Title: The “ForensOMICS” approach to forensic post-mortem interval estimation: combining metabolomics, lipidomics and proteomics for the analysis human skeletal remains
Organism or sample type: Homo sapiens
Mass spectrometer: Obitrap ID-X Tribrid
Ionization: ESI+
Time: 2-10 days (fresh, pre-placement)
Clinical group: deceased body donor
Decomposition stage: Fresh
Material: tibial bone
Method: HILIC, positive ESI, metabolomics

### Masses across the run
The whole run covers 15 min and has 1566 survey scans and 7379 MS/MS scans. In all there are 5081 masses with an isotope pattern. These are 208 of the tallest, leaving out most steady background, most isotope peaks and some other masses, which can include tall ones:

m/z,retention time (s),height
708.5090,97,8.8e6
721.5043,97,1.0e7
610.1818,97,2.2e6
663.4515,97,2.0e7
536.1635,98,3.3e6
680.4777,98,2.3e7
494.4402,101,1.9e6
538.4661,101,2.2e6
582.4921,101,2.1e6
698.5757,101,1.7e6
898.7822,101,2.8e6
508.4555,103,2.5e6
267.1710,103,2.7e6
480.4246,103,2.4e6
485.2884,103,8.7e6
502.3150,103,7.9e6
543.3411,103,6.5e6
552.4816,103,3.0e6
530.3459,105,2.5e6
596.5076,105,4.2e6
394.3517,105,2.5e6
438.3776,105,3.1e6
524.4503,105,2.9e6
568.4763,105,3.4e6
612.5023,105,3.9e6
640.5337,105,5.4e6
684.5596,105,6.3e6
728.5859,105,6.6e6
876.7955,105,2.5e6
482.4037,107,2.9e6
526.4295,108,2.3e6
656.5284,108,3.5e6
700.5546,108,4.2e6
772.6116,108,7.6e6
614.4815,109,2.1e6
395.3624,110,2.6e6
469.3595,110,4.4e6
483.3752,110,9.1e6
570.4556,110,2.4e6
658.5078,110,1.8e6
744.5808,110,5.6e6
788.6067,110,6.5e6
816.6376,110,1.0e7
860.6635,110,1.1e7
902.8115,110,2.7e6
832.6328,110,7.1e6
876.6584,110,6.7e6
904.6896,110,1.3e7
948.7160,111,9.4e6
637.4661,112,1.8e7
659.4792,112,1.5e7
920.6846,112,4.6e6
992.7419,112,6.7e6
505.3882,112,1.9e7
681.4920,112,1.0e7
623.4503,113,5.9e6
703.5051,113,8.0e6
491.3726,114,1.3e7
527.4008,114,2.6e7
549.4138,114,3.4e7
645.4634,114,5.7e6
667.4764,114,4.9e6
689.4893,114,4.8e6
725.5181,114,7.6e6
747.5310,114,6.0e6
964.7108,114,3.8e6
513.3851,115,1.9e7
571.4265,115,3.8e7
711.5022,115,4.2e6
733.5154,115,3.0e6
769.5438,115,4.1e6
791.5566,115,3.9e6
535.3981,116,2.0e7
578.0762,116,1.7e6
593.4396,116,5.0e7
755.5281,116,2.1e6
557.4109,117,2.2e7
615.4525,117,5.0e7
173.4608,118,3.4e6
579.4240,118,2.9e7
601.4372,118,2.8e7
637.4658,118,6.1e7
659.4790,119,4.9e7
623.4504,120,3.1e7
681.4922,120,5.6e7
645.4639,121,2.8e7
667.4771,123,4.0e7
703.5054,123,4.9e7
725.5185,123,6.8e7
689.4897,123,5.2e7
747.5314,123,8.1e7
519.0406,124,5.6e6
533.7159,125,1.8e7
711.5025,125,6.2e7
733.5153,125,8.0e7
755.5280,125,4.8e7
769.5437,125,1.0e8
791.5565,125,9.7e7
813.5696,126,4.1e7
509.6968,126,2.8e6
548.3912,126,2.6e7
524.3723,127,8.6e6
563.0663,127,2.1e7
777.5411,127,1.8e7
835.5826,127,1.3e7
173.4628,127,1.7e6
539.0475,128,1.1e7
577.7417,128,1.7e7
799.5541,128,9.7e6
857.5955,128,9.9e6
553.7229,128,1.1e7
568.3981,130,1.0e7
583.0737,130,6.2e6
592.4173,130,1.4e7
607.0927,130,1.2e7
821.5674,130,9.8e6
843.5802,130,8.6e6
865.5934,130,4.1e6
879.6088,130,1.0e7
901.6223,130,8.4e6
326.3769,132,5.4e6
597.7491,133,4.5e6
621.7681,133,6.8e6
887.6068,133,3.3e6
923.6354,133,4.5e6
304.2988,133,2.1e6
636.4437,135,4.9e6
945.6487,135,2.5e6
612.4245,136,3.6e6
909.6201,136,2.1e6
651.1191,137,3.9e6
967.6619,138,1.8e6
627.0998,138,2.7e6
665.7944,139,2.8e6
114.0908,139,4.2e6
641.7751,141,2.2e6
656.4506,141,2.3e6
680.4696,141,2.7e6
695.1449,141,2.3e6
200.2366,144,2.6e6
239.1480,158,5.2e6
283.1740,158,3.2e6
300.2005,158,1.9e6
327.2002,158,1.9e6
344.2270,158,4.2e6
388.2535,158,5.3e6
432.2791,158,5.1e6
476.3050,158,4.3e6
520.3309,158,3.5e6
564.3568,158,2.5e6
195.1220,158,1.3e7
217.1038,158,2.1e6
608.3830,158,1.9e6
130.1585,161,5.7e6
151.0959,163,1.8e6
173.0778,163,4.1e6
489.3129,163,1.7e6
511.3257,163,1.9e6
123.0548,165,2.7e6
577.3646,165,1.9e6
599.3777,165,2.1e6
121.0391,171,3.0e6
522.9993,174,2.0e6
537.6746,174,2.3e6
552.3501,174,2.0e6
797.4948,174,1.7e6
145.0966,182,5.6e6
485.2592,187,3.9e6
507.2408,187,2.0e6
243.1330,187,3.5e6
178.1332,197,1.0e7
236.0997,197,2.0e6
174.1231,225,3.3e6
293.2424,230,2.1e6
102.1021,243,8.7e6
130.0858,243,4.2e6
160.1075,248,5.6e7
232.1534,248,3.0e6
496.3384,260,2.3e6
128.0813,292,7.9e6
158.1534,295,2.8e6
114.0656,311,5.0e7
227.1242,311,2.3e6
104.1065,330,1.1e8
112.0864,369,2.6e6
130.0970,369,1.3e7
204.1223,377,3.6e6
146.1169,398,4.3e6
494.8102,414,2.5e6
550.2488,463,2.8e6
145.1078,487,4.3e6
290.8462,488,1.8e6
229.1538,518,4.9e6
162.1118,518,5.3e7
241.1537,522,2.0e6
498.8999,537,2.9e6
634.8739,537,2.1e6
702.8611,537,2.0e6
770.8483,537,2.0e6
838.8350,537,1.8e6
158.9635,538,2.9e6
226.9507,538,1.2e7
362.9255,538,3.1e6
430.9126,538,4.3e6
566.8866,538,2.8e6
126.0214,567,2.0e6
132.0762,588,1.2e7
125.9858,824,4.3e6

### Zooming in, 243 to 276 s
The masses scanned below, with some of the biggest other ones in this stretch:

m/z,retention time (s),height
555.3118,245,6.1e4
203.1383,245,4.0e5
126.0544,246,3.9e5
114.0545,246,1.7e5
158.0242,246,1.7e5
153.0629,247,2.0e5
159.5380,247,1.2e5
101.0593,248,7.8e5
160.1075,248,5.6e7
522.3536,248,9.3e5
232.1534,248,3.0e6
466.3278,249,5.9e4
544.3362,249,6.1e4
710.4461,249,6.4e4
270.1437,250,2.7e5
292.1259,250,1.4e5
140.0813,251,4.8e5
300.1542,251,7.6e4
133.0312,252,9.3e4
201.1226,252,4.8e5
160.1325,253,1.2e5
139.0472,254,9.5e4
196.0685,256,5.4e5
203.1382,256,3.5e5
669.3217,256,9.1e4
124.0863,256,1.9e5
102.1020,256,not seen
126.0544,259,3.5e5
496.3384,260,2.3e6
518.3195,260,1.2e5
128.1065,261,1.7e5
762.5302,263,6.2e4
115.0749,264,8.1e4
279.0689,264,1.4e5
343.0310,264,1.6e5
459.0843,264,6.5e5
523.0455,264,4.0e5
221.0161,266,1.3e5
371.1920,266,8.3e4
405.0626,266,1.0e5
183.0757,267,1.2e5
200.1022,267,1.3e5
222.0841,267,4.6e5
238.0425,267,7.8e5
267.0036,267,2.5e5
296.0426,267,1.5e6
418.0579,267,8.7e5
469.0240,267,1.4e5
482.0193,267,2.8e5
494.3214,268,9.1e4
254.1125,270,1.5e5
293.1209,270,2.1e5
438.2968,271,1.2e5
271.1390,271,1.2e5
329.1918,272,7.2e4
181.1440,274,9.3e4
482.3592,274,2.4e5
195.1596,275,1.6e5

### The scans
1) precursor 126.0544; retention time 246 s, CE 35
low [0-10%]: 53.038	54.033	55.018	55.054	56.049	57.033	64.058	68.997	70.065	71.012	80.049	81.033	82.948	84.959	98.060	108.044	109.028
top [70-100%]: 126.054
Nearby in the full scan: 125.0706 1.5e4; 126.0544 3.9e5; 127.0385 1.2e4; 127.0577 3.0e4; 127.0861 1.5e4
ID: Composition C6H8NO2+; not identified further. (p = 1.00).
Fragment ions: m/z 53.038 C4H5+; m/z 54.033 C3H4N+; m/z 55.018 C3H3O+; m/z 55.054 C4H7+; m/z 56.049 C3H6N+; m/z 57.033 C3H5O+; m/z 68.997 C3HO2+; m/z 70.065 C4H8N+; m/z 71.012 C3H3O2+; m/z 80.049 C5H6N+; m/z 81.033 C5H5O+; m/z 98.060 C5H8NO+; m/z 108.044 C6H6NO+; m/z 109.028 C6H5O2+; m/z 126.054 C6H8NO2+ precursor

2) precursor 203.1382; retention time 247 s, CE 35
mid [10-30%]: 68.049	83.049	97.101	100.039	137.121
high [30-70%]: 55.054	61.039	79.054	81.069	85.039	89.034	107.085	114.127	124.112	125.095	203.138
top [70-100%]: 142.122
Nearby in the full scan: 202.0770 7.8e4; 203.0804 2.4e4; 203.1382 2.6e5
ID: Likely formula C9H18N2O3 ([M+H]+, ion C9H19N2O3+). (p = 0.90).
Fragment ions: m/z 55.054 C4H7+; m/z 68.049 C4H6N+; m/z 79.054 C6H7+; m/z 81.069 C6H9+; m/z 83.049 C5H7O+; m/z 85.039 C3H5N2O+; m/z 89.034 C2H5N2O2+; m/z 97.101 C7H13+; m/z 100.039 C4H6NO2+; m/z 107.085 C8H11+; m/z 114.127 C7H16N+; m/z 124.112 C8H14N+; m/z 125.095 C8H13O+; m/z 142.122 C8H16NO+; m/z 203.138 C9H19N2O3+ precursor

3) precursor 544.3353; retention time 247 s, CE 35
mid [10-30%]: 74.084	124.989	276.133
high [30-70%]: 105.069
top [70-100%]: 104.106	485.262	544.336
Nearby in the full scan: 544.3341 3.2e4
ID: Likely the lipid LPC 18:1 (C26H52NO7P, [M+Na]+). (p = 0.82).
Fragment ions: m/z 104.106 C5H14NO+; m/z 105.069 C8H9+; m/z 276.133 C10H24NNaO4P+; m/z 485.262 C23H43NaO7P+; m/z 544.336 C26H52NNaO7P+ precursor

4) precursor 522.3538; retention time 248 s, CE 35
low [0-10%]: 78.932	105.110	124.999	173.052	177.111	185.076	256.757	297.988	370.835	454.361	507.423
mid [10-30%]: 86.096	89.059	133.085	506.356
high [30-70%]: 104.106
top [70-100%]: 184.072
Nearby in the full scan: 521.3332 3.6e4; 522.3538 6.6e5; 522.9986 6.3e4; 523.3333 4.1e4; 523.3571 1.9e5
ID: Comes out with scan 3, and together they fit one molecule, C26H52NO7P, as [M+Na]+ there and [M+H]+ here. LPC 18:1, C26H52NO7P, [M+H]+; lysophosphatidylcholine by its class-specific fragments.
Fragment ions: m/z 86.096 C5H12N+; m/z 104.106 C5H14NO+; m/z 124.999 C2H6O4P+; m/z 184.072 C5H15NO4P+

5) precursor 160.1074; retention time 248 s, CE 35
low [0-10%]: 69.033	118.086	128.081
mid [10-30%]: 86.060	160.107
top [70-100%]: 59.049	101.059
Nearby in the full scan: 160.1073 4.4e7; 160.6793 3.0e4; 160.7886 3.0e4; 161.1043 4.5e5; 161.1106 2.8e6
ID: Likely formula C6H13N3O2 ([M+H]+, ion C6H14N3O2+). (p = 1.00).
Candidates for C6H13N3O2 [M+H]+, with the chance of each: Guanidinobutyric acid methyl ester, COC(=O)CCCNC(=N)N: 49%; something else: 51%
Fragment ions: m/z 59.049 C3H7O+; m/z 69.033 C4H5O+; m/z 86.060 C4H8NO+; m/z 101.059 C5H9O2+; m/z 118.086 C5H12NO2+; m/z 160.107 C6H14N3O2+ precursor

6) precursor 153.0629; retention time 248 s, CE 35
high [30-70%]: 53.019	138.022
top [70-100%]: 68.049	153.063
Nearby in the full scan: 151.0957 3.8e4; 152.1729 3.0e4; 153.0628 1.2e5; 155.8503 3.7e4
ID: Composition C5H10N2NaO2+; not identified further. This ion alone may not settle the call. (p = 0.97).
Fragment ions: m/z 68.049 C4H6N+; m/z 153.063 C5H10N2NaO2+ precursor

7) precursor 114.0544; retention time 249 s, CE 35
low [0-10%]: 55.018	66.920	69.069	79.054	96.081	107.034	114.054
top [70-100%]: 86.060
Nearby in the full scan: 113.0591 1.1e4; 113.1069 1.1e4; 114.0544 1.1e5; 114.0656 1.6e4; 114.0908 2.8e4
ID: Composition C5H8NO2+; not identified further. (p = 1.00).
Candidates, with the chance of each: Glutarimide, O=C1CCCC(=O)N1 as [M+H]+: 4%; glutaramic acid, NC(=O)CCCC(=O)O as [M+H-H2O]+: 4%; 5-aminolevulinic acid, NCC(=O)CCC(=O)O as [M+H-H2O]+: 3%; something else: 89%
Fragment ions: m/z 55.018 C3H3O+; m/z 86.060 C4H8NO+; m/z 114.054 C5H8NO2+ precursor

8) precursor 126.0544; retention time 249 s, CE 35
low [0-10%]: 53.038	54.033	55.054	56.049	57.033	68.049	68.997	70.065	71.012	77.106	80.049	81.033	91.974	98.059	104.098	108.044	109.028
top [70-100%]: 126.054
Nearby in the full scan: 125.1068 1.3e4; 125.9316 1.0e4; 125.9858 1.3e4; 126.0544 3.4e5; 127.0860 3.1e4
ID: Composition C6H8NO2+; not identified further. (p = 1.00).
Fragment ions: m/z 53.038 C4H5+; m/z 54.033 C3H4N+; m/z 55.054 C4H7+; m/z 56.049 C3H6N+; m/z 57.033 C3H5O+; m/z 68.049 C4H6N+; m/z 68.997 C3HO2+; m/z 70.065 C4H8N+; m/z 71.012 C3H3O2+; m/z 80.049 C5H6N+; m/z 81.033 C5H5O+; m/z 98.059 C5H8NO+; m/z 108.044 C6H6NO+; m/z 109.028 C6H5O2+; m/z 126.054 C6H8NO2+ precursor

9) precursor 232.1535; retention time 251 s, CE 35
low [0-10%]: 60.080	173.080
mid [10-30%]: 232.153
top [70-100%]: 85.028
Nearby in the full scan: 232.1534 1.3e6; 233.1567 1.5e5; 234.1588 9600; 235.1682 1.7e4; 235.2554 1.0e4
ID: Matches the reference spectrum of CAR 4:0: C11H22NO4, ion [M]+.
Fragment ions: m/z 60.080 C3H10N+; m/z 85.028 C4H5O2+; m/z 173.080 C8H13O4+; m/z 232.153 C11H22NO4+ precursor

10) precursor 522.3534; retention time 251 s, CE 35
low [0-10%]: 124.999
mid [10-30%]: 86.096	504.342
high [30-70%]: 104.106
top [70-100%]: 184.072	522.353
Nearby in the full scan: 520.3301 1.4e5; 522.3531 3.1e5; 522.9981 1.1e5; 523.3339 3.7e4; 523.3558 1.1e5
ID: Appears at about the same time as scan 3, and the two masses fit one molecule, C26H52NO7P, as [M+Na]+ there and [M+H]+ here. Lipid: LPC 18:1 (C26H52NO7P, [M+H]+).
Fragment ions: m/z 86.096 C5H12N+; m/z 104.106 C5H14NO+; m/z 124.999 C2H6O4P+; m/z 184.072 C5H15NO4P+; m/z 504.342 C26H51NO6P+; m/z 522.353 C26H53NO7P+ precursor

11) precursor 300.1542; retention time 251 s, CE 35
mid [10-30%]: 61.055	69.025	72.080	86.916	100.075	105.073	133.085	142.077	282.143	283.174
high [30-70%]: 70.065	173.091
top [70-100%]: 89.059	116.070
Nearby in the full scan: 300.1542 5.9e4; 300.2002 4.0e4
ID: Likely formula C13H21N3O5 ([M+H]+, ion C13H22N3O5+). (p = 0.97). Likely class: Carboxylic acids and derivatives.
Candidates for C13H21N3O5 [M+H]+, with the chance of each: CC(C)C(NC=O)C(=O)NCC(=O)N1CCCC1C(=O)O (in silico): 17%; something else: 83%
Fragment ions: m/z 70.065 C4H8N+; m/z 72.080 C4H10N+; m/z 89.059 C4H9O2+; m/z 100.075 C5H10NO+; m/z 116.070 C5H10NO2+; m/z 133.085 C6H13O3+; m/z 142.077 C11H10+•; m/z 173.091 C7H13N2O3+; m/z 282.143 C13H20N3O4+

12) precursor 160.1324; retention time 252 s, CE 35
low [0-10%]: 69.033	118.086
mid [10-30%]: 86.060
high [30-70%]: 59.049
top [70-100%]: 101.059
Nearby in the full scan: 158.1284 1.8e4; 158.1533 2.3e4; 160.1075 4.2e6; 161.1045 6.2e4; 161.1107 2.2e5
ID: Composition C8H18NO2+; not identified further. (p = 1.00).
Fragment ions: m/z 59.049 C3H7O+; m/z 69.033 C4H5O+; m/z 86.060 C4H8NO+; m/z 101.059 C5H9O2+; m/z 118.086 C5H12NO2+

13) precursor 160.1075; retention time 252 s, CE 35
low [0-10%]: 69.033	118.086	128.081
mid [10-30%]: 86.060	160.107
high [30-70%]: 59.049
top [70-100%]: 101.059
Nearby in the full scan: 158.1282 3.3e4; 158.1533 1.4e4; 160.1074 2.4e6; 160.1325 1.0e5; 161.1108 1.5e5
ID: Likely formula C6H13N3O2 ([M+H]+, ion C6H14N3O2+). (p = 1.00).
Candidates for C6H13N3O2 [M+H]+, with the chance of each: Guanidinobutyric acid methyl ester, COC(=O)CCCNC(=N)N: 49%; something else: 51%
Fragment ions: m/z 59.049 C3H7O+; m/z 86.060 C4H8NO+; m/z 101.059 C5H9O2+; m/z 118.086 C5H12NO2+; m/z 128.081 C5H10N3O+; m/z 160.107 C6H14N3O2+ precursor

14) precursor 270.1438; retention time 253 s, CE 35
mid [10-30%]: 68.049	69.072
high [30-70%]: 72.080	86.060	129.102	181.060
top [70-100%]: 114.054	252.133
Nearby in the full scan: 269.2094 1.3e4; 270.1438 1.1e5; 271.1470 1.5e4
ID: Likely formula C12H19N3O4 ([M+H]+, ion C12H20N3O4+). (p = 0.98).
Fragment ions: m/z 68.049 C4H6N+; m/z 72.080 C4H10N+; m/z 86.060 C4H8NO+; m/z 114.054 C5H8NO2+; m/z 129.102 C6H13N2O+; m/z 181.060 C8H9N2O3+; m/z 252.133 C12H18N3O3+

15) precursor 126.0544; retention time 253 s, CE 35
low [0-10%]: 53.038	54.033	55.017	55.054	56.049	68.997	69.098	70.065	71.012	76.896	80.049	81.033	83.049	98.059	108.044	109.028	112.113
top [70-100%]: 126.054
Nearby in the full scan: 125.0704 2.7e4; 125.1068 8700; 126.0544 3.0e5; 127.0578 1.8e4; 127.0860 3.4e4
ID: Likely formula C6H7NO2 ([M+H]+, ion C6H8NO2+). (p = 0.98).
Candidates for C6H7NO2 [M+H]+, with the chance of each: 2-methyl-4H-1,4-oxazepin-5-one, CC1=CNC(=O)C=CO1: 6%; Cc1occc(=O)c1N (in silico): 4%; Cc1c(N)occc1=O (in silico): 3%; something else: 87%
Fragment ions: m/z 53.038 C4H5+; m/z 54.033 C3H4N+; m/z 55.017 C3H3O+; m/z 55.054 C4H7+; m/z 56.049 C3H6N+; m/z 68.997 C3HO2+; m/z 70.065 C4H8N+; m/z 71.012 C3H3O2+; m/z 80.049 C5H6N+; m/z 81.033 C5H5O+; m/z 83.049 C5H7O+; m/z 98.059 C5H8NO+; m/z 108.044 C6H6NO+; m/z 109.028 C6H5O2+; m/z 126.054 C6H8NO2+ precursor

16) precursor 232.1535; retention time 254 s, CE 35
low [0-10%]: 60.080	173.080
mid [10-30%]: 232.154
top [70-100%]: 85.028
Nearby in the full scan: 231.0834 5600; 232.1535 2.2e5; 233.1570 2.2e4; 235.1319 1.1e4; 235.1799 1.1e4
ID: Level 3: CAR 4:0 | C11H21NO4 | [M+H]+.
Fragment ions: m/z 60.080 C3H10N+; m/z 85.028 C4H5O2+; m/z 173.080 C8H13O4+; m/z 232.154 C11H22NO4+ precursor

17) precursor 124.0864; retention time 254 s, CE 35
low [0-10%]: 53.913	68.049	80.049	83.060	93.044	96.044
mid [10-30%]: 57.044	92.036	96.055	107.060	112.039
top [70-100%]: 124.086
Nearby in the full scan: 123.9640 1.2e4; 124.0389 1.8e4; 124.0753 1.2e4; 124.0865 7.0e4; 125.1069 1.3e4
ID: Composition C6H10N3+; not identified further. (p = 1.00).
Fragment ions: m/z 57.044 C2H5N2+; m/z 68.049 C4H6N+; m/z 80.049 C5H6N+; m/z 83.060 C4H7N2+; m/z 92.036 C5H4N2+•; m/z 93.044 C5H5N2+; m/z 96.055 C4H6N3+; m/z 107.060 C6H7N2+; m/z 124.086 C6H10N3+ precursor

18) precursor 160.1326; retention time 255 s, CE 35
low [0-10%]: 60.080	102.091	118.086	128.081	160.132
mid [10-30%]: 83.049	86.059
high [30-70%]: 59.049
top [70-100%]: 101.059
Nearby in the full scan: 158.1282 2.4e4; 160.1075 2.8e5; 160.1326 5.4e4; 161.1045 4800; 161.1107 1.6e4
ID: Composition C8H18NO2+; not identified further. (p = 1.00).
Fragment ions: m/z 59.049 C3H7O+; m/z 60.080 C3H10N+; m/z 83.049 C5H7O+; m/z 86.059 C4H8NO+; m/z 101.059 C5H9O2+; m/z 102.091 C5H12NO+; m/z 160.132 C8H18NO2+ precursor

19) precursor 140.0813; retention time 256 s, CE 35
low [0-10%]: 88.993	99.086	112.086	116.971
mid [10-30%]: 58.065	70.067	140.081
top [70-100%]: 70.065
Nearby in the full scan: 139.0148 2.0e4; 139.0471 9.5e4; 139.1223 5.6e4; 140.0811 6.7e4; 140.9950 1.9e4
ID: Composition C6H10N3O+; not identified further. (p = 1.00).
Fragment ions: m/z 58.065 C3H8N+; m/z 70.065 C4H8N+; m/z 112.086 C5H10N3+; m/z 140.081 C6H10N3O+ precursor

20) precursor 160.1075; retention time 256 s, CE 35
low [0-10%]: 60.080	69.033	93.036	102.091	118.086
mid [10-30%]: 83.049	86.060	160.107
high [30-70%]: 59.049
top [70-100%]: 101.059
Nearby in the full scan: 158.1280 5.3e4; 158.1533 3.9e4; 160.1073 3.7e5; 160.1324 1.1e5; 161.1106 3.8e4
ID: Likely formula C6H13N3O2 ([M+H]+, ion C6H14N3O2+). (p = 0.98). Likely class: Carboxylic acids and derivatives.
Candidates for C6H13N3O2 [M+H]+, with the chance of each: Guanidinobutyric acid methyl ester, COC(=O)CCCNC(=N)N: 49%; something else: 51%
Fragment ions: m/z 59.049 C3H7O+; m/z 60.080 C3H10N+; m/z 69.033 C4H5O+; m/z 83.049 C5H7O+; m/z 86.060 C4H8NO+; m/z 101.059 C5H9O2+; m/z 102.091 C5H12NO+; m/z 118.086 C5H12NO2+; m/z 160.107 C6H14N3O2+ precursor

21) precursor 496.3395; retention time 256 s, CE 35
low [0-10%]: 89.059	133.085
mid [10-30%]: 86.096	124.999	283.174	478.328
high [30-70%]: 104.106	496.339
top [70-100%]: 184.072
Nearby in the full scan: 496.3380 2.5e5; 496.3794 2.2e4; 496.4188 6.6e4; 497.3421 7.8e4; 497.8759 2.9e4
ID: [M+H]+ of LPC 16:0, C24H50NO7P (rule-based lipid annotation).
Fragment ions: m/z 86.096 C5H12N+; m/z 104.106 C5H14NO+; m/z 124.999 C2H6O4P+; m/z 184.072 C5H15NO4P+; m/z 478.328 C24H49NO6P+; m/z 496.339 C24H51NO7P+ precursor

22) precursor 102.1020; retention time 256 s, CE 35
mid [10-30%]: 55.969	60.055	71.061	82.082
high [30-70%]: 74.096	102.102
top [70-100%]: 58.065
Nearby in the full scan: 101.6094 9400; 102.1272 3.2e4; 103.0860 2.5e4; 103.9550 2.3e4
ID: Composition C4H12N3+; not identified further. (p = 0.91).
Fragment ions: m/z 58.065 C3H8N+; m/z 71.061 C3H7N2+; m/z 102.102 C4H12N3+ precursor

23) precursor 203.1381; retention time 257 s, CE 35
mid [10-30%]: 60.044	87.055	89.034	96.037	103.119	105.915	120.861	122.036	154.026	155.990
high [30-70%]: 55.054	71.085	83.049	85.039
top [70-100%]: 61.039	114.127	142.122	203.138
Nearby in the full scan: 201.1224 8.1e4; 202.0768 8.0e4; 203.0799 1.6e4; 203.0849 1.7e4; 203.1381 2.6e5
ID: Composition C9H19N2O3+; not identified further. (p = 1.00).
Fragment ions: m/z 55.054 C4H7+; m/z 60.044 C2H6NO+; m/z 71.085 C5H11+; m/z 83.049 C5H7O+; m/z 85.039 C3H5N2O+; m/z 87.055 C3H7N2O+; m/z 89.034 C2H5N2O2+; m/z 114.127 C7H16N+; m/z 142.122 C8H16NO+; m/z 203.138 C9H19N2O3+ precursor

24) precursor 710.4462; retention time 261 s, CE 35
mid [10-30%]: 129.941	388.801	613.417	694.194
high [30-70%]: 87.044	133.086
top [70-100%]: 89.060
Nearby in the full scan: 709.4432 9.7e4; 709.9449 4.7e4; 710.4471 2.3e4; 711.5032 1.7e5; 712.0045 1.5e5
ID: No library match. Formula candidates: C38H64NO11+ 0.20. The spectrum may be mixed.

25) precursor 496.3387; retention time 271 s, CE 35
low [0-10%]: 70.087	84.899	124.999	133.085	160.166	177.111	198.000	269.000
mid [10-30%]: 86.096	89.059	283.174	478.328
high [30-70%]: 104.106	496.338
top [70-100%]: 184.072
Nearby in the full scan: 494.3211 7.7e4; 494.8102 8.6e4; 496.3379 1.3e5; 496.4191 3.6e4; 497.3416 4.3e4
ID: [M+H]+ of LPC 16:0, C24H50NO7P (rule-based lipid annotation). The spectrum gives chain length, not branching or attachment site.
Fragment ions: m/z 86.096 C5H12N+; m/z 104.106 C5H14NO+; m/z 124.999 C2H6O4P+; m/z 184.072 C5H15NO4P+; m/z 478.328 C24H49NO6P+; m/z 496.338 C24H51NO7P+ precursor

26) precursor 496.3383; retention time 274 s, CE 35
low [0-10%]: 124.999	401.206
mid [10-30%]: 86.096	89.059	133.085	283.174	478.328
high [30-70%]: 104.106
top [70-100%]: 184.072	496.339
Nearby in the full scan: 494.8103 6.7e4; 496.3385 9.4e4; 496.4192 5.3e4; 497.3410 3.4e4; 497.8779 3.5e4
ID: LPC 16:0, C24H50NO7P, [M+H]+; lysophosphatidylcholine by its class-specific fragments.
Fragment ions: m/z 86.096 C5H12N+; m/z 104.106 C5H14NO+; m/z 124.999 C2H6O4P+; m/z 184.072 C5H15NO4P+; m/z 478.328 C24H49NO6P+; m/z 496.339 C24H51NO7P+ precursor

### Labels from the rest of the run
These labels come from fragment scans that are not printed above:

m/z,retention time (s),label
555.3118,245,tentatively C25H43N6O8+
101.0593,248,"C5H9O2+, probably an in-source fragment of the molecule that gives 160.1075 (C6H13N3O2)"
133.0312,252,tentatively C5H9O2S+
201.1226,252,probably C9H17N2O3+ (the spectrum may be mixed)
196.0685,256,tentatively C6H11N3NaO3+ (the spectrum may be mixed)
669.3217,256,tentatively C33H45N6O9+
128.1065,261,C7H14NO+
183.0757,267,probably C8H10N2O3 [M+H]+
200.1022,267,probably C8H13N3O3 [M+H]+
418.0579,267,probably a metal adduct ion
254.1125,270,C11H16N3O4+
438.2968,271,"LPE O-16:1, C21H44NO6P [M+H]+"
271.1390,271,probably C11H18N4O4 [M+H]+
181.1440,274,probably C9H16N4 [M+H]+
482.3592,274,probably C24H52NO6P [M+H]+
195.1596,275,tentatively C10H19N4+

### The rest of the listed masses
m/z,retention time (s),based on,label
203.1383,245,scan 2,probably C9H18N2O3 [M+H]+
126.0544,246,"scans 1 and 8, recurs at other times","C6H8NO2+ (perhaps background, or a peak's tail)"
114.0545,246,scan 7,C5H8NO2+
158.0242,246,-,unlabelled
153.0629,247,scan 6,probably C5H10N2NaO2+
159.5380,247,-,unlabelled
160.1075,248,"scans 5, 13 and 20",probably C6H13N3O2 [M+H]+
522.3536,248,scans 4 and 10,"LPC 18:1, C26H52NO7P [M+H]+"
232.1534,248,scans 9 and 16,"putatively CAR 4:0, C11H22NO4 [M]+"
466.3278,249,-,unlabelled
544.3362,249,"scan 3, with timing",probably [M+Na]+ of the molecule that gives 522.3536 (LPC 18:1)
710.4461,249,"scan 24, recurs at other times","unlabelled (perhaps background, or a peak's tail)"
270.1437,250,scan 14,probably C12H19N3O4 [M+H]+
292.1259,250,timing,probably [M+Na]+ of the molecule that gives 270.1437 (C12H19N3O4)
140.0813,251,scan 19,C6H10N3O+
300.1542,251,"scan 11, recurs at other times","probably C13H21N3O5 [M+H]+ (perhaps background, or a peak's tail)"
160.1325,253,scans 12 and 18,C8H18NO2+
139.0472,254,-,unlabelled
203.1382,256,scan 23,C9H19N2O3+
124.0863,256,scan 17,C6H10N3+
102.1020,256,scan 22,"C4H12N3+ (not in the survey scan, so doubtful)"
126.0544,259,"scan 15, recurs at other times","probably C6H7NO2 [M+H]+ (perhaps background, or a peak's tail)"
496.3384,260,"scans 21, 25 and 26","LPC 16:0, C24H50NO7P [M+H]+"
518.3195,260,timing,probably [M+Na]+ of the molecule that gives 496.3384 (LPC 16:0)
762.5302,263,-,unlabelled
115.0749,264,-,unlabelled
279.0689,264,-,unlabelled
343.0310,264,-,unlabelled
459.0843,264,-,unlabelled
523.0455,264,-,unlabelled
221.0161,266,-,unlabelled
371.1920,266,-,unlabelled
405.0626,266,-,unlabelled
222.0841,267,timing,probably [M+Na]+ of the molecule that gives 200.1022 (C8H13N3O3)
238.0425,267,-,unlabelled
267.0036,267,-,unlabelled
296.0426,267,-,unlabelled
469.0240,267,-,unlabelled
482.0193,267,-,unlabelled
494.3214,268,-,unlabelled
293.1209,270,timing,probably [M+Na]+ of the molecule that gives 271.1390 (C11H18N4O4)
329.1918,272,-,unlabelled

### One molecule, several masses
- At 248 s, 2 masses probably come from one molecule, LPC 18:1 (C26H52NO7P): 522.3536 [M+H]+ and 544.3362 [M+Na]+.
- At 248 s, 2 masses probably come from one molecule, C6H13N3O2: 160.1075 [M+H]+ and 101.0593 fragment.
- At 250 s, 2 masses probably come from one molecule, C12H19N3O4: 270.1437 [M+H]+ and 292.1259 [M+Na]+.
- At 260 s, 2 masses probably come from one molecule, LPC 16:0 (C24H50NO7P): 496.3384 [M+H]+ and 518.3195 [M+Na]+.
- At 267 s, 2 masses probably come from one molecule, C8H13N3O3: 200.1022 [M+H]+ and 222.0841 [M+Na]+.
- At 271 s, 2 masses probably come from one molecule, C11H18N4O4: 271.1390 [M+H]+ and 293.1209 [M+Na]+.